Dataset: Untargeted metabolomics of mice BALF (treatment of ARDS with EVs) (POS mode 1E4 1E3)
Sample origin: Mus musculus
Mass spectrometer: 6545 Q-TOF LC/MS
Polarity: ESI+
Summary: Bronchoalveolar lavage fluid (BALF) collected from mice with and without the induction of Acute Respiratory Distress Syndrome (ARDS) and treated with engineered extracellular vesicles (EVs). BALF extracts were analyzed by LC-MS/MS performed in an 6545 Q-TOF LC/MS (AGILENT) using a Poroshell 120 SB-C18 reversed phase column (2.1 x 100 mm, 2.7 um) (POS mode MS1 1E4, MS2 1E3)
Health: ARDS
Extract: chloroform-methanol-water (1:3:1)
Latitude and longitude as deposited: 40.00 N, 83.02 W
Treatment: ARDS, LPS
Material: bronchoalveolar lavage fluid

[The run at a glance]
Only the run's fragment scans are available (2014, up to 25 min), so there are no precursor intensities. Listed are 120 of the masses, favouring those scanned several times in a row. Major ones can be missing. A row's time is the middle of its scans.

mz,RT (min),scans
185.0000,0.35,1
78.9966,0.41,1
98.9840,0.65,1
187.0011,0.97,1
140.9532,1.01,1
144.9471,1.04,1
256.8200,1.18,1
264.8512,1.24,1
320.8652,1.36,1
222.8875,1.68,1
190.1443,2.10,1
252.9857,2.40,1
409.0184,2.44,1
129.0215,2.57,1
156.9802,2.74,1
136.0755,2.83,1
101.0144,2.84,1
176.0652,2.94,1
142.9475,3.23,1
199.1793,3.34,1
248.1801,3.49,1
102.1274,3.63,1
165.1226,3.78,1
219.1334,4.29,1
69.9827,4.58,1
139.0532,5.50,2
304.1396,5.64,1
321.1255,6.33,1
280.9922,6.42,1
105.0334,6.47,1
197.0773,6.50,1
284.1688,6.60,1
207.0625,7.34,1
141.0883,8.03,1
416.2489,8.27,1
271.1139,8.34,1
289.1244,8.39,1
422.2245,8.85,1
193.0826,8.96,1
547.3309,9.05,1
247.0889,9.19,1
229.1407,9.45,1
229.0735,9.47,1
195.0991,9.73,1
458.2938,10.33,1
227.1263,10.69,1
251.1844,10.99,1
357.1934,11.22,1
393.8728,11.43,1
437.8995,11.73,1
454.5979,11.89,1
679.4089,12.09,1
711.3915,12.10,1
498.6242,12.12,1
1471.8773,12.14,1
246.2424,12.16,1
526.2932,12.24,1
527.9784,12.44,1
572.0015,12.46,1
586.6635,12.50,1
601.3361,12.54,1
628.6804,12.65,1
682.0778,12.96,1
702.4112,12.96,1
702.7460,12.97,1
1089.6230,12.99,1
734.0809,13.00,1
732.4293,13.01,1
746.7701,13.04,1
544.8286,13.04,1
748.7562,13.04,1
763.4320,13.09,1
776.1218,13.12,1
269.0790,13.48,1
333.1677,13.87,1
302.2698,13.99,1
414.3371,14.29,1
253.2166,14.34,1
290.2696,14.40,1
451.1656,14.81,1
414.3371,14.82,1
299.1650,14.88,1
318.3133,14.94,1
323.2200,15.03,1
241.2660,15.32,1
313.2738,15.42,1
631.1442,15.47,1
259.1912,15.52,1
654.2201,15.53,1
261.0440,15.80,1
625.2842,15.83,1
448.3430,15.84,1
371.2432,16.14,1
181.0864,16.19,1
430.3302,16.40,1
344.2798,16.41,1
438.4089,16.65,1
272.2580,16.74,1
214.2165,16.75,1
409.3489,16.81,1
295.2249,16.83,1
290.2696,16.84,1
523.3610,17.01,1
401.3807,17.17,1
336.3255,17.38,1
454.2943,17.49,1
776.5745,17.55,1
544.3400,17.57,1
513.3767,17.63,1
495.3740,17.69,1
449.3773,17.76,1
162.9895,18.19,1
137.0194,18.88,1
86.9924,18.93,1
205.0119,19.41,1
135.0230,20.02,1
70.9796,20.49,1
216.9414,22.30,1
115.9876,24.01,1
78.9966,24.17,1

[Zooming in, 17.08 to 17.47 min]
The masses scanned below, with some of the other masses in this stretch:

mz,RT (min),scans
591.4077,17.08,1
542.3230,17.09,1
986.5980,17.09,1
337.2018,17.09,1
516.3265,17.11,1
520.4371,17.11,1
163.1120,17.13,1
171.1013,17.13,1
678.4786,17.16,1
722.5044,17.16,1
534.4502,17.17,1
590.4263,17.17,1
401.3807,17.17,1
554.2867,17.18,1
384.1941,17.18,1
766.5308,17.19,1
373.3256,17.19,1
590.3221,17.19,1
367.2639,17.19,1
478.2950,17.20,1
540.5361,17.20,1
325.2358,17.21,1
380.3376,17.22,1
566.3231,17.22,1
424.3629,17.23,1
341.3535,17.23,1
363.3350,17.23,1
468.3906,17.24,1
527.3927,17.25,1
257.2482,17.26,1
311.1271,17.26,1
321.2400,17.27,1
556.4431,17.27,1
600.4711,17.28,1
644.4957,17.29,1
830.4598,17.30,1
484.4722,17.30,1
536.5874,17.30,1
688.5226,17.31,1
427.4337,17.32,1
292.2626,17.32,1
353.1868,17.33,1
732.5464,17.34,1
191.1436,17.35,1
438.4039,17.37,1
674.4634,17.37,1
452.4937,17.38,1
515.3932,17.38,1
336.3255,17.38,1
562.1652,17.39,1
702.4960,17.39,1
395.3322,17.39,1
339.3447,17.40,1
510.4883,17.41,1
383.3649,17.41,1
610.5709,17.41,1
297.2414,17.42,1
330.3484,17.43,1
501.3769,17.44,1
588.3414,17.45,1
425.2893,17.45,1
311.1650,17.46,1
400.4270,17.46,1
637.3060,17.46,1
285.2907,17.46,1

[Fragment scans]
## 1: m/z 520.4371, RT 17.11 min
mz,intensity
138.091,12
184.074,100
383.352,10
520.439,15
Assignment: Ranked ion formulas (unconfirmed): C32H58NO4+, score 0.75; C29H62NO4S+, score 0.10. Under C32H58NO4+: assigned ions: 383.352 C24H47O3+, 138.091 C8H12NO+.

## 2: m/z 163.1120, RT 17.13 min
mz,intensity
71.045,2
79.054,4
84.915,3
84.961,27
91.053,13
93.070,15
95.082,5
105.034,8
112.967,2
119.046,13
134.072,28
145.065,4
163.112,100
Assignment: Likely formula C11H14O ([M+H]+, ion C11H15O+). Estimated probability 0.95.
Ranked candidates for C11H14O [M+H]+: 1-(4-propylphenyl)ethanone, CCCc1ccc(C(C)=O)cc1: 44% | not listed: 56%
Annotated peaks: 79.054 C6H7+ loss of C5H8O | 91.053 C7H7+ loss of C4H8O | 93.070 C7H9+ loss of C4H6O | 105.034 C7H5O+ loss of C4H10 | 163.112 C11H15O+ precursor

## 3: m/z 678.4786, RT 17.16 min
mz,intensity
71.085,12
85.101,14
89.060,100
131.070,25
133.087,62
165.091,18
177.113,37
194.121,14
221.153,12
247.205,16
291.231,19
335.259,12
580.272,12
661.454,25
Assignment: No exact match. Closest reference: Nonoxynol-9, CCCCCCCCCc1ccc(OCCOCCOCCOCCOCCOCCOCCOCCOCCO)cc1 ([M+NH4]+ 634.4525), shifted by +44.0262 (+C2H4O). 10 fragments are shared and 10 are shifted. That gives C35H64O11 ([M+NH4]+). The formula is firmer than the structure.
Annotated peaks: 71.085 C5H11+ | 85.101 C6H13+ | 89.060 C4H9O2+ | 131.070 C6H11O3+ | 133.087 C6H13O3+ | 165.091 C10H13O2+ | 177.113 C8H17O4+ | 247.205 C17H27O+ | 291.231 C19H31O2+ | 335.259 C21H35O3+ | 661.454 C35H65O11+ loss of NH3

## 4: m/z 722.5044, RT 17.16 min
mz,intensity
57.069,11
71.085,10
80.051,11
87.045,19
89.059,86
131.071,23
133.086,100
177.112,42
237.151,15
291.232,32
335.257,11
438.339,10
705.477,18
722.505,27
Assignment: Level 3: related to the [M+NH4]+ ion of Nonoxynol-9, CCCCCCCCCc1ccc(OCCOCCOCCOCCOCCOCCOCCOCCOCCO)cc1, with +C4H8O2 (+88.0524 Da). 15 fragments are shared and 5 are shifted. Ion C37H72NO12+, neutral C37H68O12. Treat the relationship as a lead only.
Annotated peaks: 57.069 C4H9+ | 71.085 C5H11+ | 87.045 C4H7O2+ | 89.059 C4H9O2+ | 131.071 C6H11O3+ | 133.086 C6H13O3+ | 177.112 C8H17O4+ | 291.232 C19H31O2+ | 335.257 C21H35O3+ | 705.477 C37H69O12+ loss of NH3 | 722.505 C37H72NO12+ precursor

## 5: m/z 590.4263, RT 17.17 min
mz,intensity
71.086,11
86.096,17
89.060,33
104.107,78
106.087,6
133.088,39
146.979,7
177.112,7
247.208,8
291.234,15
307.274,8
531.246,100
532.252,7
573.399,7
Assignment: Composition C31H60NO9+; not identified further. Estimated probability 0.98.
Annotated peaks: 71.086 C5H11+ | 247.208 C17H27O+ | 573.399 C31H57O9+ loss of NH3

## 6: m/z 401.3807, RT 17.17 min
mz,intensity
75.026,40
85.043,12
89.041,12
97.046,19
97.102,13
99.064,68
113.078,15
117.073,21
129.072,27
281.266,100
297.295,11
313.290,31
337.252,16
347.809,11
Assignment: No confident match or formula.

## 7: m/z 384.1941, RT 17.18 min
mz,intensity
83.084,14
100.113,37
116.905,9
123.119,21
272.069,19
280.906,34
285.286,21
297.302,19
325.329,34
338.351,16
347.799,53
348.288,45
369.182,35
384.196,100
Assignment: No confident match or formula.

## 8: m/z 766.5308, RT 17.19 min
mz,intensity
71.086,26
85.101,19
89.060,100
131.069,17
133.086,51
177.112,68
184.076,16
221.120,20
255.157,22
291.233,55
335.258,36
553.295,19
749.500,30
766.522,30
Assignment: Composition C39H76NO13+; not identified further. Estimated probability 0.96.
Annotated peaks: 71.086 C5H11+ | 85.101 C6H13+ | 89.060 C4H9O2+ | 131.069 C6H11O3+ | 133.086 C6H13O3+ | 177.112 C8H17O4+ | 184.076 C12H10NO+ | 255.157 C14H23O4+ | 291.233 C19H31O2+ | 335.258 C21H35O3+ | 749.500 C39H73O13+ loss of NH3 | 766.522 C39H76NO13+ precursor

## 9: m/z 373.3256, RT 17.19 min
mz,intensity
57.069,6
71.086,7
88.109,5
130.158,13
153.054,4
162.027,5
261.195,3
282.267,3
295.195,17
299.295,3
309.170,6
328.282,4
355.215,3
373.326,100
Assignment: Unknown.

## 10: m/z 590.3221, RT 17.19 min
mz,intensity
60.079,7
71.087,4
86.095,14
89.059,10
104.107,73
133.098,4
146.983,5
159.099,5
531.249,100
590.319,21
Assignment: Tentatively the lipid LPC 22:6 (C30H50NO7P, [M+Na]+). Estimated probability 0.59.
Annotated peaks: 60.079 C3H10N+ | 71.087 C5H11+ | 86.095 C5H12N+ | 104.107 C5H14NO+ | 159.099 C8H15O3+ | 531.249 C27H41NaO7P+ loss of C3H9N | 590.319 C30H50NNaO7P+ precursor

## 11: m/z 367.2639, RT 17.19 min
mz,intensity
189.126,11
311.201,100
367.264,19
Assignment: Best ion formula, uncertain: C25H35O2+. Estimated probability 0.79.
Annotated peaks: 189.126 C13H17O+ | 311.201 C21H27O2+ loss of C4H8 | 367.264 C25H35O2+ precursor

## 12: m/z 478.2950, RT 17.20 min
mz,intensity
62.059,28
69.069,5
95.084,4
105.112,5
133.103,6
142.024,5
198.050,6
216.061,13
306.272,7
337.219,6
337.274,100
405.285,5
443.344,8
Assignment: Likely the lipid LPE 18:2 (C23H44NO7P, [M+H]+). Estimated probability 0.74.
Annotated peaks: 62.059 C2H8NO+ | 69.069 C5H9+ | 95.084 C7H11+ | 198.050 C5H13NO5P+ | 216.061 C5H15NO6P+ | 337.274 C21H37O3+

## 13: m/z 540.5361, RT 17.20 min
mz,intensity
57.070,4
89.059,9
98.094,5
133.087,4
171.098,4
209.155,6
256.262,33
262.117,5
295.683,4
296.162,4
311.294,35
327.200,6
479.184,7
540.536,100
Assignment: Composition C34H70NO3+; not identified further. This scan alone may not settle the call. Estimated probability 0.94.
Annotated peaks: 57.070 C4H9+ | 98.094 C6H12N+ | 209.155 C13H21O2+ | 256.262 C16H34NO+ | 311.294 C20H39O2+ | 540.536 C34H70NO3+ precursor

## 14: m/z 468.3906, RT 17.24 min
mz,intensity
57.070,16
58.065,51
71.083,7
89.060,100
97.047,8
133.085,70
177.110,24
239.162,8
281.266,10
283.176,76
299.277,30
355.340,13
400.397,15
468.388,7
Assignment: Composition C24H54NO7+; not identified further. Estimated probability 0.95.
Annotated peaks: 57.070 C4H9+ | 239.162 C14H23O3+ | 283.176 C12H27O7+ | 468.388 C24H54NO7+ precursor

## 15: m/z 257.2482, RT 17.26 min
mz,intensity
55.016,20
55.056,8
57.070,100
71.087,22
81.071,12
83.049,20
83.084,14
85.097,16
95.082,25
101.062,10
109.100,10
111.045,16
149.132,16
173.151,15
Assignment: Likely formula C16H32O2 ([M+H]+, ion C16H33O2+). Estimated probability 0.84.
Ranked candidates for C16H32O2 [M+H]+: Methyl pentadecanoate, CCCCCCCCCCCCCCC(=O)OC: 13% | Palmitic acid, CCCCCCCCCCCCCCCC(=O)O: 7% | not listed: 80%
Annotated peaks: 55.016 C3H3O+ | 57.070 C4H9+ | 71.087 C5H11+ | 81.071 C6H9+ | 83.049 C5H7O+ | 83.084 C6H11+ | 109.100 C8H13+ | 173.151 C10H21O2+ loss of C6H12

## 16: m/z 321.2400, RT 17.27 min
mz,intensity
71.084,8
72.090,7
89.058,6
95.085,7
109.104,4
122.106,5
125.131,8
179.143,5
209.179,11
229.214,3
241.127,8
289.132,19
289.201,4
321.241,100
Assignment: No annotation.

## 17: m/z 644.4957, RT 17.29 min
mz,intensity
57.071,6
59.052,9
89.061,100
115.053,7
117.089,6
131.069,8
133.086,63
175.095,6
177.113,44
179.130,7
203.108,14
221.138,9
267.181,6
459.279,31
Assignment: Likely formula C32H66O11 ([M+NH4]+, ion C32H70NO11+). Estimated probability 0.87.
Ranked candidates for C32H66O11 [M+NH4]+: CCCCCCCCCCCCOCCOCCOCCOCCOCCOCCOCCOCCOCCOCCO: 37% | CC(C)CC(C)CC(CC(C)C)OCCOCCOCCOCCOCCOCCOCCOCCOCCOCCO: 6% | CCCCCCCCCCC(C)OCCOCCOCCOCCOCCOCCOCCOCCOCCOCCO (in silico): 4% | not listed: 53%
Annotated peaks: 57.071 C4H9+ | 89.061 C4H9O2+ | 115.053 C9H7+ | 117.089 C6H13O2+ | 131.069 C6H11O3+ | 133.086 C6H13O3+ | 175.095 C8H15O4+ | 177.113 C8H17O4+ | 203.108 C13H15O2+ | 221.138 C10H21O5+ | 267.181 C12H27O6+ | 459.279 C20H43O11+

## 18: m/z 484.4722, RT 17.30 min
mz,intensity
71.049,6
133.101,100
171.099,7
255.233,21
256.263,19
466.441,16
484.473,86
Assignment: Level 4: C30H61NO3 | [M+H]+.
Annotated peaks: 71.049 C4H7O+ | 133.101 C10H13+ | 171.099 C9H15O3+ | 255.233 C16H31O2+ | 256.263 C16H34NO+ | 484.473 C30H62NO3+ precursor

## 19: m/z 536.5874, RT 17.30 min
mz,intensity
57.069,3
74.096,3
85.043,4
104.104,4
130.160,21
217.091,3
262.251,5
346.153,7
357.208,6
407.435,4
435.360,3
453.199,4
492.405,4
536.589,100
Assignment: Unknown.

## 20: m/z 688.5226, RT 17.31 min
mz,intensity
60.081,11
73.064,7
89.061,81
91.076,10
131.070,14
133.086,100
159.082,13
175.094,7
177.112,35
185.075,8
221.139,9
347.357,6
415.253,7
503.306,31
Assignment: Likely formula C34H70O12 ([M+NH4]+, ion C34H74NO12+). Estimated probability 0.84. Class: Organooxygen compounds.
Ranked candidates for C34H70O12 [M+NH4]+: CCCCCCCCCCCCOCCOCCOCCOCCOCCOCCOCCOCCOCCOCCOCCO: 36% | CCCCCCCCCCC(C)OCCOCCOCCOCCOCCOCCOCCOCCOCCOCCOCCO (in silico): 4% | not listed: 60%
Annotated peaks: 73.064 C4H9O+ | 89.061 C4H9O2+ | 91.076 C4H11O2+ | 131.070 C6H11O3+ | 133.086 C6H13O3+ | 177.112 C8H17O4+ | 221.139 C10H21O5+ | 415.253 C18H39O10+ | 503.306 C22H47O12+

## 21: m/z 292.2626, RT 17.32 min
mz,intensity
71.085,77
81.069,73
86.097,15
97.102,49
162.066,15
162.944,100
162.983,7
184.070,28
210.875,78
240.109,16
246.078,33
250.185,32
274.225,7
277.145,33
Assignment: Best ion formula, uncertain: C19H34NO+. This scan alone may not settle the call. Some main peaks are unassigned, so the spectrum may be mixed.

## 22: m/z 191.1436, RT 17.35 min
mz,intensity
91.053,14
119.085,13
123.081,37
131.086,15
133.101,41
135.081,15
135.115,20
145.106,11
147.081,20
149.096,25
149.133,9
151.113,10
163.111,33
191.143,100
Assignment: Composition C13H19O+; not identified further. Estimated probability 0.99.
Annotated peaks: 91.053 C7H7+ | 119.085 C9H11+ loss of C4H8O | 123.081 C8H11O+ loss of C5H8 | 131.086 C10H11+ loss of C3H8O | 133.101 C10H13+ loss of C3H6O | 135.081 C9H11O+ loss of C4H8 | 135.115 C10H15+ loss of C3H4O | 147.081 C10H11O+ loss of C3H8 | 149.096 C10H13O+ loss of C3H6 | 149.133 C11H17+ loss of C2H2O | 163.111 C11H15O+ loss of C2H4 | 191.143 C13H19O+ precursor

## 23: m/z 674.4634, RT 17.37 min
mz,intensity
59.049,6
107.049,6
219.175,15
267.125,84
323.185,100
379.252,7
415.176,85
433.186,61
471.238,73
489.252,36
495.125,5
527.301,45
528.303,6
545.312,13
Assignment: Composition C39H64NO8+; not identified further. Estimated probability 0.94.
Annotated peaks: 59.049 C3H7O+ | 107.049 C7H7O+ | 219.175 C15H23O+ | 323.185 C18H27O5+ | 433.186 C23H29O8+ | 489.252 C27H37O8+ | 545.312 C31H45O8+

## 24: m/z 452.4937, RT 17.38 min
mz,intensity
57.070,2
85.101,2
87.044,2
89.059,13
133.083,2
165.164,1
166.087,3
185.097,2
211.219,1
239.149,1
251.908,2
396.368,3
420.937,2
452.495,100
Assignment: Not annotated.

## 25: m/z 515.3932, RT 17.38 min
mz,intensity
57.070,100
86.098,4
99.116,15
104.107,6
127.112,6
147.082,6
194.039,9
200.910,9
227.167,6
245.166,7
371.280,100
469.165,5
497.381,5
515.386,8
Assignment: No annotation.

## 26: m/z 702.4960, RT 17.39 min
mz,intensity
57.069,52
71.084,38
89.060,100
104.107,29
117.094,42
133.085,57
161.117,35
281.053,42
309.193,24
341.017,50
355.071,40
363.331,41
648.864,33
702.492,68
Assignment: Unknown.

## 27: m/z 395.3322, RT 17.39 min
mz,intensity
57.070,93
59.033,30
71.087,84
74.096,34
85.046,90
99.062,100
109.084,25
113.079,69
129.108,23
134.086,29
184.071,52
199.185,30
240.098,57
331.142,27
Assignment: No annotation.

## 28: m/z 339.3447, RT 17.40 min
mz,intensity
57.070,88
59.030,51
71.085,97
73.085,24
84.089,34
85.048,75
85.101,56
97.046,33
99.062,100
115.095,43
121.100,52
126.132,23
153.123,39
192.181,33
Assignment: No annotation.

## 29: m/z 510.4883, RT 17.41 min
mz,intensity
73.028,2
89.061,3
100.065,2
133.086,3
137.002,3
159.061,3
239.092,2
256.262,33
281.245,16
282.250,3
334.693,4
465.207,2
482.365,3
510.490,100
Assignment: Ranked ion formulas (unconfirmed): C32H64NO3+, score 0.69. Top candidate: [M+H]+ of C32H63NO3. Under C32H64NO3+: assigned ions: 281.245 C18H33O2+, 256.262 C16H34NO+, 73.028 C3H5O2+.

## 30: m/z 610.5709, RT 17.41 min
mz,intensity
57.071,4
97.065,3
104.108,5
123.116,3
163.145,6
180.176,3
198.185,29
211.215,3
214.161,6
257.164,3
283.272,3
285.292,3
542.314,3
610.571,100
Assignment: No annotation.

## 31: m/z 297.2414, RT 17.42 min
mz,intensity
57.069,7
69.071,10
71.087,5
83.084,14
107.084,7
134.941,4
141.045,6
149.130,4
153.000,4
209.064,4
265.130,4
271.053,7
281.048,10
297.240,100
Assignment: Best ion formula, uncertain: C18H33O3+.

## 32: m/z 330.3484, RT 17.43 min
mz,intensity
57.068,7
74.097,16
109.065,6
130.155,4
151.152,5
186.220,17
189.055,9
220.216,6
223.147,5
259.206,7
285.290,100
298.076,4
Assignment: Ranked ion formulas (unconfirmed): C19H44N3O+, score 0.14. Losses from the precursor: C2H7N to 285.290.

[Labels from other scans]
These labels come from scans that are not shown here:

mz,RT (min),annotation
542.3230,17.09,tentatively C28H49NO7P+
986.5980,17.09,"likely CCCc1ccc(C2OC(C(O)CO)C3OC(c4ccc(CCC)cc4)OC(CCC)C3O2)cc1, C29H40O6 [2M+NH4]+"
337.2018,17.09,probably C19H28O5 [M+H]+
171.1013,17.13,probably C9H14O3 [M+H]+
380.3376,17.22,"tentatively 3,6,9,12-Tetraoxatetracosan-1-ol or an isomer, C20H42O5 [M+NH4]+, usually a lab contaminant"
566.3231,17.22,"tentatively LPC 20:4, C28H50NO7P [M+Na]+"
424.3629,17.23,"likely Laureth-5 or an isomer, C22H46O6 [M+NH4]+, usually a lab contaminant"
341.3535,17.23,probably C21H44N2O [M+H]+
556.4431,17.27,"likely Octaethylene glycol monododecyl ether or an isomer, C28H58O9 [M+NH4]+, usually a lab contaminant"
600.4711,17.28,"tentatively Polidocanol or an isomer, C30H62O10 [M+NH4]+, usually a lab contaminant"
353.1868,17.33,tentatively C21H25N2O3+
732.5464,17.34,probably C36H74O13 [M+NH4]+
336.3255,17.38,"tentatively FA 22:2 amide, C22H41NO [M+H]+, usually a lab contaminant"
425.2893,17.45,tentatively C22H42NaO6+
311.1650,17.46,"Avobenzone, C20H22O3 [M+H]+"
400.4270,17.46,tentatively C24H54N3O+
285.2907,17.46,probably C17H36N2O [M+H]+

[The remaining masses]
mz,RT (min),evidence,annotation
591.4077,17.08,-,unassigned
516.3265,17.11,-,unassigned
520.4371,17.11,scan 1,unassigned
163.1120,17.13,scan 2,probably C11H14O [M+H]+
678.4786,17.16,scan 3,probably C35H64O11 [M+NH4]+
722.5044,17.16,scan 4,probably C37H68O12 [M+NH4]+
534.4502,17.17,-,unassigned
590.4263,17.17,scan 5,C31H60NO9+
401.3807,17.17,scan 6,unassigned
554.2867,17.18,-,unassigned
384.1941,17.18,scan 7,unassigned
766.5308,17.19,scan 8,C39H76NO13+
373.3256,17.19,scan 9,unassigned
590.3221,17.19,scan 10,"tentatively LPC 22:6, C30H50NO7P [M+Na]+"
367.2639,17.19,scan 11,tentatively C25H35O2+
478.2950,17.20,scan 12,"likely LPE 18:2, C23H44NO7P [M+H]+"
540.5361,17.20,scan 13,probably C34H70NO3+
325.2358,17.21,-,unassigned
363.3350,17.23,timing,probably [M+Na]+ of the molecule that gives 341.3535 (C21H44N2O)
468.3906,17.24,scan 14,C24H54NO7+
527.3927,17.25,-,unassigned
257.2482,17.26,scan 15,probably C16H32O2 [M+H]+
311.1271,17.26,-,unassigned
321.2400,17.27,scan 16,unassigned
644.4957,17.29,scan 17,probably C32H66O11 [M+NH4]+
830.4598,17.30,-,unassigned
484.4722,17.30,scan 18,probably C30H61NO3 [M+H]+
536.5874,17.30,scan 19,unassigned
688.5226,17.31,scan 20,probably C34H70O12 [M+NH4]+
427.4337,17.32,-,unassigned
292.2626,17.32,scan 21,tentatively C19H34NO+ (the spectrum may be mixed)
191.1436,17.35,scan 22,C13H19O+
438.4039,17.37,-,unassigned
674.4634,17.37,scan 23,C39H64NO8+
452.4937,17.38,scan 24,unassigned
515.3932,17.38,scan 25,unassigned
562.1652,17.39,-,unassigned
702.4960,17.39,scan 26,unassigned
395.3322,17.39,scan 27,unassigned
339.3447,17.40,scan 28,unassigned
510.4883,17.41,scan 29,unassigned
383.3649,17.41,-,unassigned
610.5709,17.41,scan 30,unassigned
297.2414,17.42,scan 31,tentatively C18H33O3+
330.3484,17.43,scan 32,unassigned
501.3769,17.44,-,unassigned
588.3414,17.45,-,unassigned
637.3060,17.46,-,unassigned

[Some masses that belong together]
- At 17.23 min, 2 masses probably come from one molecule, C21H44N2O: 341.3535 [M+H]+ and 363.3350 [M+Na]+.